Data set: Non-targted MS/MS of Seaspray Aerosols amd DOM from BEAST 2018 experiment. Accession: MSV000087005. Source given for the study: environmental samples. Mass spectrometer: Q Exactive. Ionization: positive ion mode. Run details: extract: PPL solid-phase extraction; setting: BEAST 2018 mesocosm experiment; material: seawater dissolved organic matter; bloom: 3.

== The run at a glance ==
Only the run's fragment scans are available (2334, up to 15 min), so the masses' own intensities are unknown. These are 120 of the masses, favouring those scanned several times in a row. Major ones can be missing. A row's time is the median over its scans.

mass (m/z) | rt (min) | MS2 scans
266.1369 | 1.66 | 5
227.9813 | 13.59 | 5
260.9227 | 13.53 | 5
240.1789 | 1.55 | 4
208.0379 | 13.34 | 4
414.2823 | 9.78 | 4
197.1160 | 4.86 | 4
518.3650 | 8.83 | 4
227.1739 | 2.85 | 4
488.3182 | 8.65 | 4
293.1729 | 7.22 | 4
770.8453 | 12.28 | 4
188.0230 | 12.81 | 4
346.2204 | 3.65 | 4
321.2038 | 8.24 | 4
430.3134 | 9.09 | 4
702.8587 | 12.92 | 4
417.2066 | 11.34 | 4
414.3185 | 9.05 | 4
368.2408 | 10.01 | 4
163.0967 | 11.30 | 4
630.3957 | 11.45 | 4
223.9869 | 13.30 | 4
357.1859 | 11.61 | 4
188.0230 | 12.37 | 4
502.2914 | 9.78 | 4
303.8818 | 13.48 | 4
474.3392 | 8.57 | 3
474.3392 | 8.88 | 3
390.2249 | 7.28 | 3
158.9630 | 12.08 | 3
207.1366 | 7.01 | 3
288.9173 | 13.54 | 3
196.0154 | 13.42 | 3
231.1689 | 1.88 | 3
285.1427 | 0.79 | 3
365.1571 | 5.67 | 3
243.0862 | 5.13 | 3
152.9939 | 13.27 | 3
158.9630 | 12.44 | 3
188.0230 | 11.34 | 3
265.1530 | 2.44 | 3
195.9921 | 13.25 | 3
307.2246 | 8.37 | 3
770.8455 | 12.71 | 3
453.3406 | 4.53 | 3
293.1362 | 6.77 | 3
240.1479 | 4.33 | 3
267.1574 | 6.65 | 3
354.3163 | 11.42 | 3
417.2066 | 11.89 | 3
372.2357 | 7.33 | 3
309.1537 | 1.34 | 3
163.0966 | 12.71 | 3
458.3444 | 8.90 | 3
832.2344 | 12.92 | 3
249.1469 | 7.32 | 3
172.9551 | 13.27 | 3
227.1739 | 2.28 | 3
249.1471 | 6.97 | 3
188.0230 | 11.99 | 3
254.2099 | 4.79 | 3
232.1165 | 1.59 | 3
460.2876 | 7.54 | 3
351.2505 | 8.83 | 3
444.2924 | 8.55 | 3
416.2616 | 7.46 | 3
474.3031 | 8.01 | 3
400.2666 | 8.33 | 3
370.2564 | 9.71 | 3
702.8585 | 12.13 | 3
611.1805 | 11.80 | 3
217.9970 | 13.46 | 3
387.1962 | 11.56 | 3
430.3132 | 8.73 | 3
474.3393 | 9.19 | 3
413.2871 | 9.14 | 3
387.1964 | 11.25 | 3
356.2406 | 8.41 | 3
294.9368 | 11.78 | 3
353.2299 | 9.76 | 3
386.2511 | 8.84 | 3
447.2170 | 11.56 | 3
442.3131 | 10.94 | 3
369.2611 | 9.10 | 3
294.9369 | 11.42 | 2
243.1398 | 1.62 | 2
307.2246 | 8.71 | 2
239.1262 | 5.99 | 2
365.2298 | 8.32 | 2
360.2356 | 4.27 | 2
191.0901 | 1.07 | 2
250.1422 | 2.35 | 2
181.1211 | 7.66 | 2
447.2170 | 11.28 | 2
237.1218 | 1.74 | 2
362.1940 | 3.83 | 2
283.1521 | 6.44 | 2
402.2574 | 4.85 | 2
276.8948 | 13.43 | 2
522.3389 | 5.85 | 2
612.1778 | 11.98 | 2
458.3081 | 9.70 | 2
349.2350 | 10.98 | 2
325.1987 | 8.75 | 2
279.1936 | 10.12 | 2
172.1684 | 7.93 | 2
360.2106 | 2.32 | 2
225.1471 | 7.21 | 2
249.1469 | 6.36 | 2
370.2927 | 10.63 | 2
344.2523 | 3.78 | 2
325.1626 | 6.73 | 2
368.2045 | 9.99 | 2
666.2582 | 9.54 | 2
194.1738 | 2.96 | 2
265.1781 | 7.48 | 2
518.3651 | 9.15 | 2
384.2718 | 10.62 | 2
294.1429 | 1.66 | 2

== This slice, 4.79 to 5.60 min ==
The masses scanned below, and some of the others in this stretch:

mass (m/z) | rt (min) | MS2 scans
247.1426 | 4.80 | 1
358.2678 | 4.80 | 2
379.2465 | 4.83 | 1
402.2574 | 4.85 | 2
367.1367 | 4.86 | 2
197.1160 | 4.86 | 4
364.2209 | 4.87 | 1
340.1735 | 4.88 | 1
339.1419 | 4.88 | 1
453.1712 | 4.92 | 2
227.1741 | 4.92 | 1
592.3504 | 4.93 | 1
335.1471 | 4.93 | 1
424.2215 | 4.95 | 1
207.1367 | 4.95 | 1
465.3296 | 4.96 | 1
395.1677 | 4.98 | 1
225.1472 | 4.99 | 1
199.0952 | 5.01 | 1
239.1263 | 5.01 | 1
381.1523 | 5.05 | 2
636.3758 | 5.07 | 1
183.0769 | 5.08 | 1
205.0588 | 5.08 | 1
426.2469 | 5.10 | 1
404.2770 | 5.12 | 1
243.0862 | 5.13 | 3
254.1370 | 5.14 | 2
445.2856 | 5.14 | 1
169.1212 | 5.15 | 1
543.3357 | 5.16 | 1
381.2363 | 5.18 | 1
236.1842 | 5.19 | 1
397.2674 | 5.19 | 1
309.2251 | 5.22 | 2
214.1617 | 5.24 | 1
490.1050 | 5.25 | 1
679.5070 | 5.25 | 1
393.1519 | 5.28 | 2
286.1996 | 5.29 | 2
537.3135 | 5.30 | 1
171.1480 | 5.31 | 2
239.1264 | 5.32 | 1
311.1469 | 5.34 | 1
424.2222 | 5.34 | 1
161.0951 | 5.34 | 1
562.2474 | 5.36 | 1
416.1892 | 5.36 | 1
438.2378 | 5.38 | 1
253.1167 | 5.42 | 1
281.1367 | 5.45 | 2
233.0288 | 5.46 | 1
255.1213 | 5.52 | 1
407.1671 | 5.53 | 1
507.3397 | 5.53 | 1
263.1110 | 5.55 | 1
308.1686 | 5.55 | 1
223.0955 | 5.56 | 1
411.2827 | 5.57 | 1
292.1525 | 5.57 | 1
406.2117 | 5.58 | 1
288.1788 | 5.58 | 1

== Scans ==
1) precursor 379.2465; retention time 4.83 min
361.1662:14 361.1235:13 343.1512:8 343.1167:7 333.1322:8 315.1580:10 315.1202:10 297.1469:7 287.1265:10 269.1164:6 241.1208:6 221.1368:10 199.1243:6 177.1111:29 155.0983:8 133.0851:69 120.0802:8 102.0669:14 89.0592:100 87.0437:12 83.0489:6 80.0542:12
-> Best ion formula, uncertain: C22H35O5+. Confidence 0.76.
Peaks: m/z 83.0489 C5H7O+; m/z 87.0437 C4H7O2+

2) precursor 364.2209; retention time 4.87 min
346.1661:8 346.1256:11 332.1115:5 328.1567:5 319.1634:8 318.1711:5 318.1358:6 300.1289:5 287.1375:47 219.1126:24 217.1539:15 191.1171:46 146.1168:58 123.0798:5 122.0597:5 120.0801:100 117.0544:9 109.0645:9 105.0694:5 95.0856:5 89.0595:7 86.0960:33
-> C19H30N3O4+; most likely C19H29N3O4 as [M+H]+. No structure assigned. Confidence 0.90. Likely class: Polypeptides.
Peaks: m/z 86.0960 C5H12N+; m/z 95.0856 C7H11+; m/z 105.0694 C8H9+; m/z 109.0645 C7H9O+; m/z 117.0544 C5H9O3+; m/z 120.0801 C8H10N+; m/z 122.0597 C7H8NO+; m/z 123.0798 C8H11O+; m/z 146.1168 C7H16NO2+; m/z 191.1171 C11H15N2O+; m/z 217.1539 C10H21N2O3+; m/z 287.1375 C16H19N2O3+; m/z 319.1634 C17H23N2O4+ (C2H7N lost)
Structure candidates for C19H29N3O4 [M+H]+, most likely first: 0.14 COC(=O)C(CC(C)C)NC(=O)C(Cc1ccccc1)NC(=O)C(C)N (in silico); 0.86 not listed

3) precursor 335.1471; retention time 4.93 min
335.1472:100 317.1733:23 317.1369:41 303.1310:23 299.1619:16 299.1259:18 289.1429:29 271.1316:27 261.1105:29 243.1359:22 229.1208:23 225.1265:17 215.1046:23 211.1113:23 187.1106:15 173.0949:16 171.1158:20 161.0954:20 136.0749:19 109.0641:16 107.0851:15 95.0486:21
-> C18H23O6+; most likely C18H22O6 as [M+H]+. No structure assigned. Confidence 0.83.
Peaks: m/z 95.0486 C6H7O+; m/z 107.0851 C8H11+; m/z 109.0641 C7H9O+; m/z 161.0954 C11H13O+; m/z 171.1158 C13H15+; m/z 173.0949 C12H13O+; m/z 187.1106 C13H15O+; m/z 211.1113 C15H15O+; m/z 215.1046 C14H15O2+; m/z 225.1265 C16H17O+; m/z 229.1208 C15H17O2+; m/z 243.1359 C16H19O2+ (C2H4O4 lost); m/z 261.1105 C15H17O4+ (C3H6O2 lost); m/z 271.1316 C17H19O3+ (CH2O2 + H2O lost); m/z 299.1259 C18H19O4+ (2 H2O lost); m/z 317.1369 C18H21O5+ (H2O lost); m/z 335.1472 precursor

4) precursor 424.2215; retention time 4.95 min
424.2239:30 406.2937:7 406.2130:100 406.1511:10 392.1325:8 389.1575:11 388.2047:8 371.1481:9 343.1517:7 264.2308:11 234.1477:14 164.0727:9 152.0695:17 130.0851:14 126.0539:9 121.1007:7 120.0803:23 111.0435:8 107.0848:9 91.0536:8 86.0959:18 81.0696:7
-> Best ion formula, uncertain: C23H35ClNO4+. A better scan would help confirm this.

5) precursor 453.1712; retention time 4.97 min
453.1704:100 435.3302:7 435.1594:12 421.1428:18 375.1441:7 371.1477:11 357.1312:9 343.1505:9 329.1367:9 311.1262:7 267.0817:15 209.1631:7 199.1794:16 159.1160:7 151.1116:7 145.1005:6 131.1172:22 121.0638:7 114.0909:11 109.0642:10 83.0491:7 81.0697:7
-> Fragments with one fitting formula: 159.1160 C12H15+, 145.1005 C11H13+, 131.1172 C6H15N2O+, 121.0638 C8H9O+, 114.0909 C6H12NO+, 109.0642 C7H9O+, 83.0491 C5H7O+, 81.0697 C6H9+. No formula scored well. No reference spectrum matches.

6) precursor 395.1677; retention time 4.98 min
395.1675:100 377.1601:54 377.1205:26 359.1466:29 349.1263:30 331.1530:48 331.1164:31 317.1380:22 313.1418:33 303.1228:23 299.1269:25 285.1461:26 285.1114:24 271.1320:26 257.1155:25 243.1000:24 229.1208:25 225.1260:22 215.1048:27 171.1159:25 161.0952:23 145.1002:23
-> C20H27O8+; most likely C20H26O8 as [M+H]+. No structure assigned. Confidence 0.91. Likely class: Prenol lipids.
Peaks: m/z 145.1002 C11H13+; m/z 161.0952 C11H13O+; m/z 171.1159 C13H15+; m/z 215.1048 C14H15O2+; m/z 225.1260 C16H17O+; m/z 229.1208 C15H17O2+; m/z 243.1000 C15H15O3+; m/z 257.1155 C16H17O3+; m/z 271.1320 C17H19O3+; m/z 285.1461 C18H21O3+; m/z 313.1418 C19H21O4+; m/z 331.1164 C18H19O6+; m/z 349.1263 C18H21O7+ (C2H6O lost); m/z 359.1466 C20H23O6+ (2 H2O lost); m/z 395.1675 precursor

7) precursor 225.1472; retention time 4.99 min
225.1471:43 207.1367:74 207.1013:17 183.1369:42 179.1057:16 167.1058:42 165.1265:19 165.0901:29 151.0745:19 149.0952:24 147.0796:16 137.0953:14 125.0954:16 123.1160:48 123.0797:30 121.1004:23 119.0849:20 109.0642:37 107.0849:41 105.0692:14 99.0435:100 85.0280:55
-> The ion is C13H21O3+. Confidence 1.00.
Peaks: m/z 85.0280 C4H5O2+; m/z 99.0435 C5H7O2+; m/z 105.0692 C8H9+; m/z 107.0849 C8H11+; m/z 109.0642 C7H9O+; m/z 119.0849 C9H11+; m/z 121.1004 C9H13+; m/z 123.0797 C8H11O+; m/z 123.1160 C9H15+; m/z 125.0954 C8H13O+; m/z 137.0953 C9H13O+ (C4H8O2 lost); m/z 147.0796 C10H11O+; m/z 149.0952 C10H13O+ (C3H8O2 lost); m/z 151.0745 C9H11O2+ (C4H10O lost); m/z 165.0901 C10H13O2+ (C3H8O lost); m/z 165.1265 C11H17O+ (C2H4O2 lost); m/z 167.1058 C10H15O2+ (C3H6O lost); m/z 179.1057 C11H15O2+ (C2H6O lost); m/z 183.1369 C11H19O2+ (C2H2O lost); m/z 207.1367 C13H19O2+ (H2O lost); m/z 225.1471 precursor

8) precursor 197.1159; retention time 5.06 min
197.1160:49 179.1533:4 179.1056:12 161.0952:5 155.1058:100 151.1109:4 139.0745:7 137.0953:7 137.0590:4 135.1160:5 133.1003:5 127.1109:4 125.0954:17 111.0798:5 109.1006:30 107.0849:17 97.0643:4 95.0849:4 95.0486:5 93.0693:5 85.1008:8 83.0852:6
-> The ion is C11H17O3+. Confidence 1.00.
Peaks: m/z 83.0852 C6H11+; m/z 85.1008 C6H13+; m/z 93.0693 C7H9+; m/z 95.0486 C6H7O+; m/z 107.0849 C8H11+ (C3H6O3 lost); m/z 109.1006 C8H13+ (C3H4O3 lost); m/z 111.0798 C7H11O+ (C4H6O2 lost); m/z 125.0954 C8H13O+ (C3H4O2 lost); m/z 133.1003 C10H13+ (CH2O2 + H2O lost); m/z 135.1160 C10H15+ (CH2O3 lost); m/z 137.0590 C8H9O2+ (C3H8O lost); m/z 137.0953 C9H13O+ (C2H4O2 lost); m/z 139.0745 C8H11O2+ (C3H6O lost); m/z 151.1109 C10H15O+ (CH2O2 lost); m/z 155.1058 C9H15O2+ (C2H2O lost); m/z 161.0952 C11H13O+ (2 H2O lost); m/z 179.1056 C11H15O2+ (H2O lost); m/z 197.1160 precursor

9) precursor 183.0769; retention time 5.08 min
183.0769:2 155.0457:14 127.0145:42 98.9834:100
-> [M+H]+ of C6H15O4P: Triethyl phosphate, CCOP(=O)(OCC)OCC. Confidence 0.98. Likely class: Organic phosphoric acids and derivatives.
Peaks: m/z 98.9834 H4O4P+ (C6H12 lost); m/z 127.0145 C2H8O4P+ (C4H8 lost); m/z 155.0457 C4H12O4P+ (C2H4 lost); m/z 183.0769 precursor
Structure candidates for C6H15O4P [M+H]+, most likely first: 0.98 Triethyl phosphate, CCOP(=O)(OCC)OCC; 0.02 not listed

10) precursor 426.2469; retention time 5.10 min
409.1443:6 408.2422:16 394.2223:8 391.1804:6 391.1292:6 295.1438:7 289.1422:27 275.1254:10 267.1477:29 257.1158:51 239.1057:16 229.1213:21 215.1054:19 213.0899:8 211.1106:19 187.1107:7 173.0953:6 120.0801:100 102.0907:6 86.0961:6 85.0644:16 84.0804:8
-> The ion is C22H36NO7+. Confidence 0.97.
Peaks: m/z 85.0644 C5H9O+; m/z 173.0953 C12H13O+; m/z 187.1107 C13H15O+; m/z 211.1106 C15H15O+; m/z 213.0899 C14H13O2+; m/z 215.1054 C14H15O2+; m/z 229.1213 C15H17O2+

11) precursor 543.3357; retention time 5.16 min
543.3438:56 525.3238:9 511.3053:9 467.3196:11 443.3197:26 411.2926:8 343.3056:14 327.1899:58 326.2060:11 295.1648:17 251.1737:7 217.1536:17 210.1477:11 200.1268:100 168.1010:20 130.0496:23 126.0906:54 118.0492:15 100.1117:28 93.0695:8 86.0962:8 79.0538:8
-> Fragments with one fitting formula: 168.1010 C9H14NO2+, 126.0906 C7H12NO+, 118.0492 C4H8NO3+, 100.1117 C6H14N+, 93.0695 C7H9+, 86.0962 C5H12N+, 79.0538 C6H7+. No formula scored well. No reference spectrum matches.

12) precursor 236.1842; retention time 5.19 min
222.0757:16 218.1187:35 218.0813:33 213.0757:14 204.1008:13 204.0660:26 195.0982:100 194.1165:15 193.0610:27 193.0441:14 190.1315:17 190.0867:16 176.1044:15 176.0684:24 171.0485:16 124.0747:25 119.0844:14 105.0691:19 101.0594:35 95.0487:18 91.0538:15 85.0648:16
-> No formula scored well. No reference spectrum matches.

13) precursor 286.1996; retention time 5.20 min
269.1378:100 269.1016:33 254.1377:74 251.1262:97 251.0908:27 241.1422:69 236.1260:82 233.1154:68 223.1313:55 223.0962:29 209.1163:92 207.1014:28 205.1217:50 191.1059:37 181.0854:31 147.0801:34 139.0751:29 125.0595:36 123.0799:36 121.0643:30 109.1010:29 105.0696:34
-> Best ion formula, uncertain: C15H28NO4+. Confidence 0.54.
Peaks: m/z 105.0696 C8H9+; m/z 109.1010 C8H13+; m/z 121.0643 C8H9O+; m/z 123.0799 C8H11O+; m/z 125.0595 C7H9O2+; m/z 139.0751 C8H11O2+; m/z 147.0801 C10H11O+; m/z 191.1059 C12H15O2+; m/z 205.1217 C13H17O2+; m/z 209.1163 C12H17O3+; m/z 223.1313 C13H19O3+; m/z 241.1422 C13H21O4+ (C2H7N lost)

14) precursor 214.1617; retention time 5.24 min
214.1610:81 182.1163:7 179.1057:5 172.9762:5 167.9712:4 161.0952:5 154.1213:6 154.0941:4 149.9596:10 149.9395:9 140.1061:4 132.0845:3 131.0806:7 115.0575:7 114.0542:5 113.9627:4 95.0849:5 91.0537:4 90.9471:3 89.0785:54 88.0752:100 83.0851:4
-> C11H21N2O2+; most likely C11H20N2O2 as [M+H]+. No structure assigned. Confidence 0.92. Likely class: Oxazinanes. What was isolated is the M+1 isotope of that ion.

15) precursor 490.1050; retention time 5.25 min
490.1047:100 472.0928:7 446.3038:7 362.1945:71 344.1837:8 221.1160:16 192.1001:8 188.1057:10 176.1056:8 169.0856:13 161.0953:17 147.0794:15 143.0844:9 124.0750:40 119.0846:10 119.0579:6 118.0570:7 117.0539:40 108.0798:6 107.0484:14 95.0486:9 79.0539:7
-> Fragments with one fitting formula: 143.0844 C11H11+, 124.0750 C7H10NO+, 119.0846 C9H11+, 117.0539 C5H9O3+, 108.0798 C7H10N+, 107.0484 C7H7O+, 95.0486 C6H7O+, 79.0539 C6H7+. No formula scored well. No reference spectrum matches.

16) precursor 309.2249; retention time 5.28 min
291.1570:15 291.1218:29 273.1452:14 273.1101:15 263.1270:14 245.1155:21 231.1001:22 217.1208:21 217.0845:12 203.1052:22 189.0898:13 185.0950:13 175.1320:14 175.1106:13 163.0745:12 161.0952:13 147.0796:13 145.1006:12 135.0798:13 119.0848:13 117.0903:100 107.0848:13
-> C15H33O6+; most likely C15H32O6 as [M+H]+. No structure assigned.

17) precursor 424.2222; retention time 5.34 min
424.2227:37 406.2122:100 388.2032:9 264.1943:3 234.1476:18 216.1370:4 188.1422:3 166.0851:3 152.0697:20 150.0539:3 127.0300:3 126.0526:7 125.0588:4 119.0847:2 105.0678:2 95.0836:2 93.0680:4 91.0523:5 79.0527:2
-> C23H35ClNO4+; most likely C23H34ClNO4 as [M+H]+. No structure assigned. Confidence 0.90.
Peaks: m/z 152.0697 C8H10NO2+; m/z 234.1476 C14H20NO2+; m/z 406.2122 C23H33ClNO3+ (H2O lost); m/z 424.2227 precursor

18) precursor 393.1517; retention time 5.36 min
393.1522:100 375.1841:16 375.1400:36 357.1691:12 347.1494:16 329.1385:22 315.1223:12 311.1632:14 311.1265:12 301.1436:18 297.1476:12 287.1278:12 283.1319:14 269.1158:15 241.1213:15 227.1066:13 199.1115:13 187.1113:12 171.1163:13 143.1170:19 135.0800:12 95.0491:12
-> Best ion formula, uncertain: C20H25O8+.

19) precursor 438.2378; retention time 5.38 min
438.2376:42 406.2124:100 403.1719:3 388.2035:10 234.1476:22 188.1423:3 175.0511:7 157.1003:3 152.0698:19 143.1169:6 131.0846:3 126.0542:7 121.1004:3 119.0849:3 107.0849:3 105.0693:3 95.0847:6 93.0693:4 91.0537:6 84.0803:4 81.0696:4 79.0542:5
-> Losses from the precursor: CH4O to 406.2124. Fragments with one fitting formula: 152.0698 C8H10NO2+, 143.1169 C7H15N2O+, 126.0542 C6H8NO2+, 95.0847 C7H11+, 91.0537 C7H7+. No formula scored well. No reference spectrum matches.

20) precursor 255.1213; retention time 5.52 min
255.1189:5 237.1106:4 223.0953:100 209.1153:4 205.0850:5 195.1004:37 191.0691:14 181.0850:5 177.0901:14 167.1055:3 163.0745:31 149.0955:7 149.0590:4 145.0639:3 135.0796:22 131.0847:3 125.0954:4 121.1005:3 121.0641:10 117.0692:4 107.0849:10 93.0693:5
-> C13H19O5+; most likely C13H18O5 as [M+H]+. No structure assigned. Confidence 0.89.
Peaks: m/z 93.0693 C7H9+; m/z 107.0849 C8H11+; m/z 121.0641 C8H9O+; m/z 125.0954 C8H13O+; m/z 135.0796 C9H11O+; m/z 149.0955 C10H13O+; m/z 163.0745 C10H11O2+ (C3H8O3 lost); m/z 177.0901 C11H13O2+ (C2H6O3 lost); m/z 181.0850 C10H13O3+ (C3H6O2 lost); m/z 191.0691 C11H11O3+; m/z 195.1004 C11H15O3+ (C2H4O2 lost); m/z 205.0850 C12H13O3+; m/z 223.0953 C12H15O4+ (CH4O lost); m/z 237.1106 C13H17O4+ (H2O lost); m/z 255.1189 precursor

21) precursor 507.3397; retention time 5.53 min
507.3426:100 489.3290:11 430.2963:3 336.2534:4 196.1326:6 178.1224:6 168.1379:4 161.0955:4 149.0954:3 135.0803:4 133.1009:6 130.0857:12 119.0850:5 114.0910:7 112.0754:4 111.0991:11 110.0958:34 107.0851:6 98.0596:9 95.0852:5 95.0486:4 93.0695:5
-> The ion is C28H47N2O6+. Confidence 0.99.
Peaks: m/z 93.0695 C7H9+; m/z 95.0486 C6H7O+; m/z 95.0852 C7H11+; m/z 98.0596 C5H8NO+; m/z 107.0851 C8H11+; m/z 110.0958 C7H12N+; m/z 112.0754 C6H10NO+; m/z 114.0910 C6H12NO+; m/z 119.0850 C9H11+; m/z 130.0857 C6H12NO2+; m/z 133.1009 C10H13+; m/z 135.0803 C9H11O+; m/z 149.0954 C10H13O+; m/z 161.0955 C11H13O+; m/z 168.1379 C10H18NO+; m/z 178.1224 C11H16NO+; m/z 196.1326 C11H18NO2+; m/z 489.3290 C28H45N2O5+ (H2O lost); m/z 507.3426 precursor

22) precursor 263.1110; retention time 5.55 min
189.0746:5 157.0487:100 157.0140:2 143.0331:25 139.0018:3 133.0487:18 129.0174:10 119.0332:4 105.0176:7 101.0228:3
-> C11H19O7+; most likely C11H18O7 as [M+H]+. No structure assigned. Confidence 1.00. Likely class: Carboxylic acids and derivatives.
Peaks: m/z 105.0176 C3H5O4+; m/z 119.0332 C4H7O4+; m/z 129.0174 C5H5O4+; m/z 133.0487 C5H9O4+; m/z 143.0331 C6H7O4+; m/z 157.0487 C7H9O4+; m/z 189.0746 C8H13O5+ (C3H6O2 lost)

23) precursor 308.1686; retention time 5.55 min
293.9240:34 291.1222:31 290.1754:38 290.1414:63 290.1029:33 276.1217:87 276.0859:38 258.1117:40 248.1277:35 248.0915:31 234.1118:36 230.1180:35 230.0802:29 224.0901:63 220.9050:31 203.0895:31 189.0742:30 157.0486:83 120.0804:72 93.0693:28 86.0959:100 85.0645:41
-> Fragments with one fitting formula: 120.0804 C8H10N+, 93.0693 C7H9+, 86.0959 C5H12N+, 85.0645 C5H9O+. Commonly read as 120.0804 (phenylalanine immonium), 86.0959 (leucine or isoleucine immonium), though other structures fit. No formula scored well. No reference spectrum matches.

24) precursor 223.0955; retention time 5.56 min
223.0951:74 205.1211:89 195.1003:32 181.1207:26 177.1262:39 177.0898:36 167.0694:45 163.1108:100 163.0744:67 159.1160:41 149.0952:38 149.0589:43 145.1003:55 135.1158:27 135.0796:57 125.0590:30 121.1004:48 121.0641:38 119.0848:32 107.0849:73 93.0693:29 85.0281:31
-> The ion is C12H15O4+. Confidence 1.00.
Peaks: m/z 85.0281 C4H5O2+; m/z 93.0693 C7H9+; m/z 107.0849 C8H11+; m/z 119.0848 C9H11+; m/z 121.0641 C8H9O+; m/z 121.1004 C9H13+; m/z 125.0590 C7H9O2+ (C5H6O2 lost); m/z 135.0796 C9H11O+ (C3H4O3 lost); m/z 135.1158 C10H15+ (C2O4 lost); m/z 145.1003 C11H13+ (CH2O4 lost); m/z 149.0589 C9H9O2+ (C3H6O2 lost); m/z 149.0952 C10H13O+ (C2H2O3 lost); m/z 163.0744 C10H11O2+ (C2H4O2 lost); m/z 167.0694 C9H11O3+ (C3H4O lost); m/z 177.0898 C11H13O2+ (CH2O2 lost); m/z 195.1003 C11H15O3+ (CO lost); m/z 223.0951 precursor

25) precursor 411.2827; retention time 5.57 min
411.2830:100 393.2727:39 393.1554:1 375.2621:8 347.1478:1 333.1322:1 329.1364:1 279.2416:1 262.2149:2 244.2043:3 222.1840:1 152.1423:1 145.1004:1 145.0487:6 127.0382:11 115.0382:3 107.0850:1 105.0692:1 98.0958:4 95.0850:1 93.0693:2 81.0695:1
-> C22H39N2O5+; most likely C22H38N2O5 as [M+H]+. No structure assigned. Confidence 0.90.
Peaks: m/z 93.0693 C7H9+; m/z 98.0958 C6H12N+; m/z 115.0382 C5H7O3+; m/z 127.0382 C6H7O3+; m/z 145.0487 C6H9O4+; m/z 244.2043 C17H26N+; m/z 262.2149 C17H28NO+; m/z 375.2621 C22H35N2O3+ (2 H2O lost); m/z 393.2727 C22H37N2O4+ (H2O lost); m/z 411.2830 precursor

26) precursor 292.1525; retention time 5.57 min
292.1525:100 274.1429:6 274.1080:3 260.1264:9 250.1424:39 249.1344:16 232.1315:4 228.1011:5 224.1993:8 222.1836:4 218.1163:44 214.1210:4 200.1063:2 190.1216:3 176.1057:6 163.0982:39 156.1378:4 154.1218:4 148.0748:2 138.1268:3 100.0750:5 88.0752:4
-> C16H22NO4+; most likely C16H21NO4 as [M+H]+. No structure assigned. Confidence 0.97.
Peaks: m/z 88.0752 C4H10NO+; m/z 100.0750 C5H10NO+; m/z 138.1268 C9H16N+; m/z 148.0748 C9H10NO+; m/z 154.1218 C9H16NO+; m/z 156.1378 C9H18NO+; m/z 163.0982 C10H13NO+•; m/z 176.1057 C11H14NO+; m/z 190.1216 C12H16NO+; m/z 200.1063 C13H14NO+ (C3H8O3 lost); m/z 214.1210 C14H16NO+ (C2H6O3 lost); m/z 218.1163 C13H16NO2+ (C3H6O2 lost); m/z 228.1011 C14H14NO2+; m/z 232.1315 C14H18NO2+ (C2H4O2 lost); m/z 249.1344 C14H19NO3+•; m/z 250.1424 C14H20NO3+ (C2H2O lost); m/z 260.1264 C15H18NO3+ (CH4O lost); m/z 274.1429 C16H20NO3+ (H2O lost); m/z 292.1525 precursor

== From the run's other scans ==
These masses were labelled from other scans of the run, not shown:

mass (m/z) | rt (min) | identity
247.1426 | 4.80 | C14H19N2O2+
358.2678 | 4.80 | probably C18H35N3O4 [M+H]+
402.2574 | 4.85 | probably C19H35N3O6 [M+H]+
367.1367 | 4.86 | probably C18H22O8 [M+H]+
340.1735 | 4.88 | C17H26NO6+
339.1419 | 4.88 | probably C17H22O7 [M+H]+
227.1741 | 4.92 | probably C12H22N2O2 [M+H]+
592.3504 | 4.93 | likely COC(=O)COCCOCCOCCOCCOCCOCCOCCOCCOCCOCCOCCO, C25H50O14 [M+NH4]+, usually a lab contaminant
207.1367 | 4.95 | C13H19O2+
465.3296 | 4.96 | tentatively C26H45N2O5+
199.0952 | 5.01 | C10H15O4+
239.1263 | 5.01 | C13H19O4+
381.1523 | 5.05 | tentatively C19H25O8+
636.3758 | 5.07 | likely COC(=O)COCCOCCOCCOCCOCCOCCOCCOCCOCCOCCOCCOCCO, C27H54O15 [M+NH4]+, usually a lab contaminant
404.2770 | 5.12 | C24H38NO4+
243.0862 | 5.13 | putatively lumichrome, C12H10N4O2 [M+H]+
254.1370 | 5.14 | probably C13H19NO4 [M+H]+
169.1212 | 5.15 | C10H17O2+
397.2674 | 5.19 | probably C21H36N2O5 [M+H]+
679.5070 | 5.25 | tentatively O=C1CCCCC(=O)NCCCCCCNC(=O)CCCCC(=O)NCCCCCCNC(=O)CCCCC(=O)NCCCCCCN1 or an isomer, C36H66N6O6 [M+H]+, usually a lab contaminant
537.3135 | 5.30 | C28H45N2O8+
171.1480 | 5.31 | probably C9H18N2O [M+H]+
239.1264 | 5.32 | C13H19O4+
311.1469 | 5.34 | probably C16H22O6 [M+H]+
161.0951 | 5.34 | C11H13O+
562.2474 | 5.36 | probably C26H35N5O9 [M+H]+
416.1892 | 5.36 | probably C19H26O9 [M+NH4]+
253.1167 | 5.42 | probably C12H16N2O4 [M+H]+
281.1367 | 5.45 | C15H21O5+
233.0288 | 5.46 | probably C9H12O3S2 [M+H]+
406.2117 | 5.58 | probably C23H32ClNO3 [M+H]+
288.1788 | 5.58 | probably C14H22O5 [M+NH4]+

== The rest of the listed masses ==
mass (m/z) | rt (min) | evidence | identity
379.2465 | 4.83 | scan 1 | tentatively C22H35O5+
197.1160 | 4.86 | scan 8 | C11H17O3+
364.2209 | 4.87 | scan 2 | probably C19H29N3O4 [M+H]+
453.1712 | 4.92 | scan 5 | unassigned
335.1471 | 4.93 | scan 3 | probably C18H22O6 [M+H]+
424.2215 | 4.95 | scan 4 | tentatively C23H35ClNO4+
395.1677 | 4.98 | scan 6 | probably C20H26O8 [M+H]+
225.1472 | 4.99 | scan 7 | C13H21O3+
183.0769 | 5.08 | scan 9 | Triethyl phosphate, C6H15O4P [M+H]+, usually a lab contaminant
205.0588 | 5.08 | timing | probably [M+Na]+ of the molecule that gives 183.0769 (Triethyl phosphate), usually a lab contaminant
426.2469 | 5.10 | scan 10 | C22H36NO7+
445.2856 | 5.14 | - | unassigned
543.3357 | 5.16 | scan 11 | unassigned
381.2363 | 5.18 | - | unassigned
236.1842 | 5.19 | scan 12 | unassigned
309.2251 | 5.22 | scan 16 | probably C15H32O6 [M+H]+
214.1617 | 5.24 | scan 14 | perhaps an isotope peak of C11H21N2O2+
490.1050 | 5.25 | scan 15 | unassigned
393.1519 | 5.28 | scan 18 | tentatively C20H25O8+
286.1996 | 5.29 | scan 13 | tentatively C15H28NO4+
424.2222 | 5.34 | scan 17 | probably C23H34ClNO4 [M+H]+
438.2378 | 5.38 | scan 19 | unassigned
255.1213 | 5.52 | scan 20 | probably C13H18O5 [M+H]+
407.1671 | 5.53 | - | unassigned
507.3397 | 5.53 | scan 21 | C28H47N2O6+
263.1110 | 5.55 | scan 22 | probably C11H18O7 [M+H]+
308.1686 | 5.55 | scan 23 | unassigned
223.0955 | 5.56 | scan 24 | C12H15O4+
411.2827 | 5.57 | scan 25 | probably C22H38N2O5 [M+H]+
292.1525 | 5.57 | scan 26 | probably C16H21NO4 [M+H]+

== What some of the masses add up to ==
- At 5.08 min, 2 masses probably come from one molecule, Triethyl phosphate (C6H15O4P), usually a lab contaminant: 183.0769 [M+H]+ and 205.0588 [M+Na]+.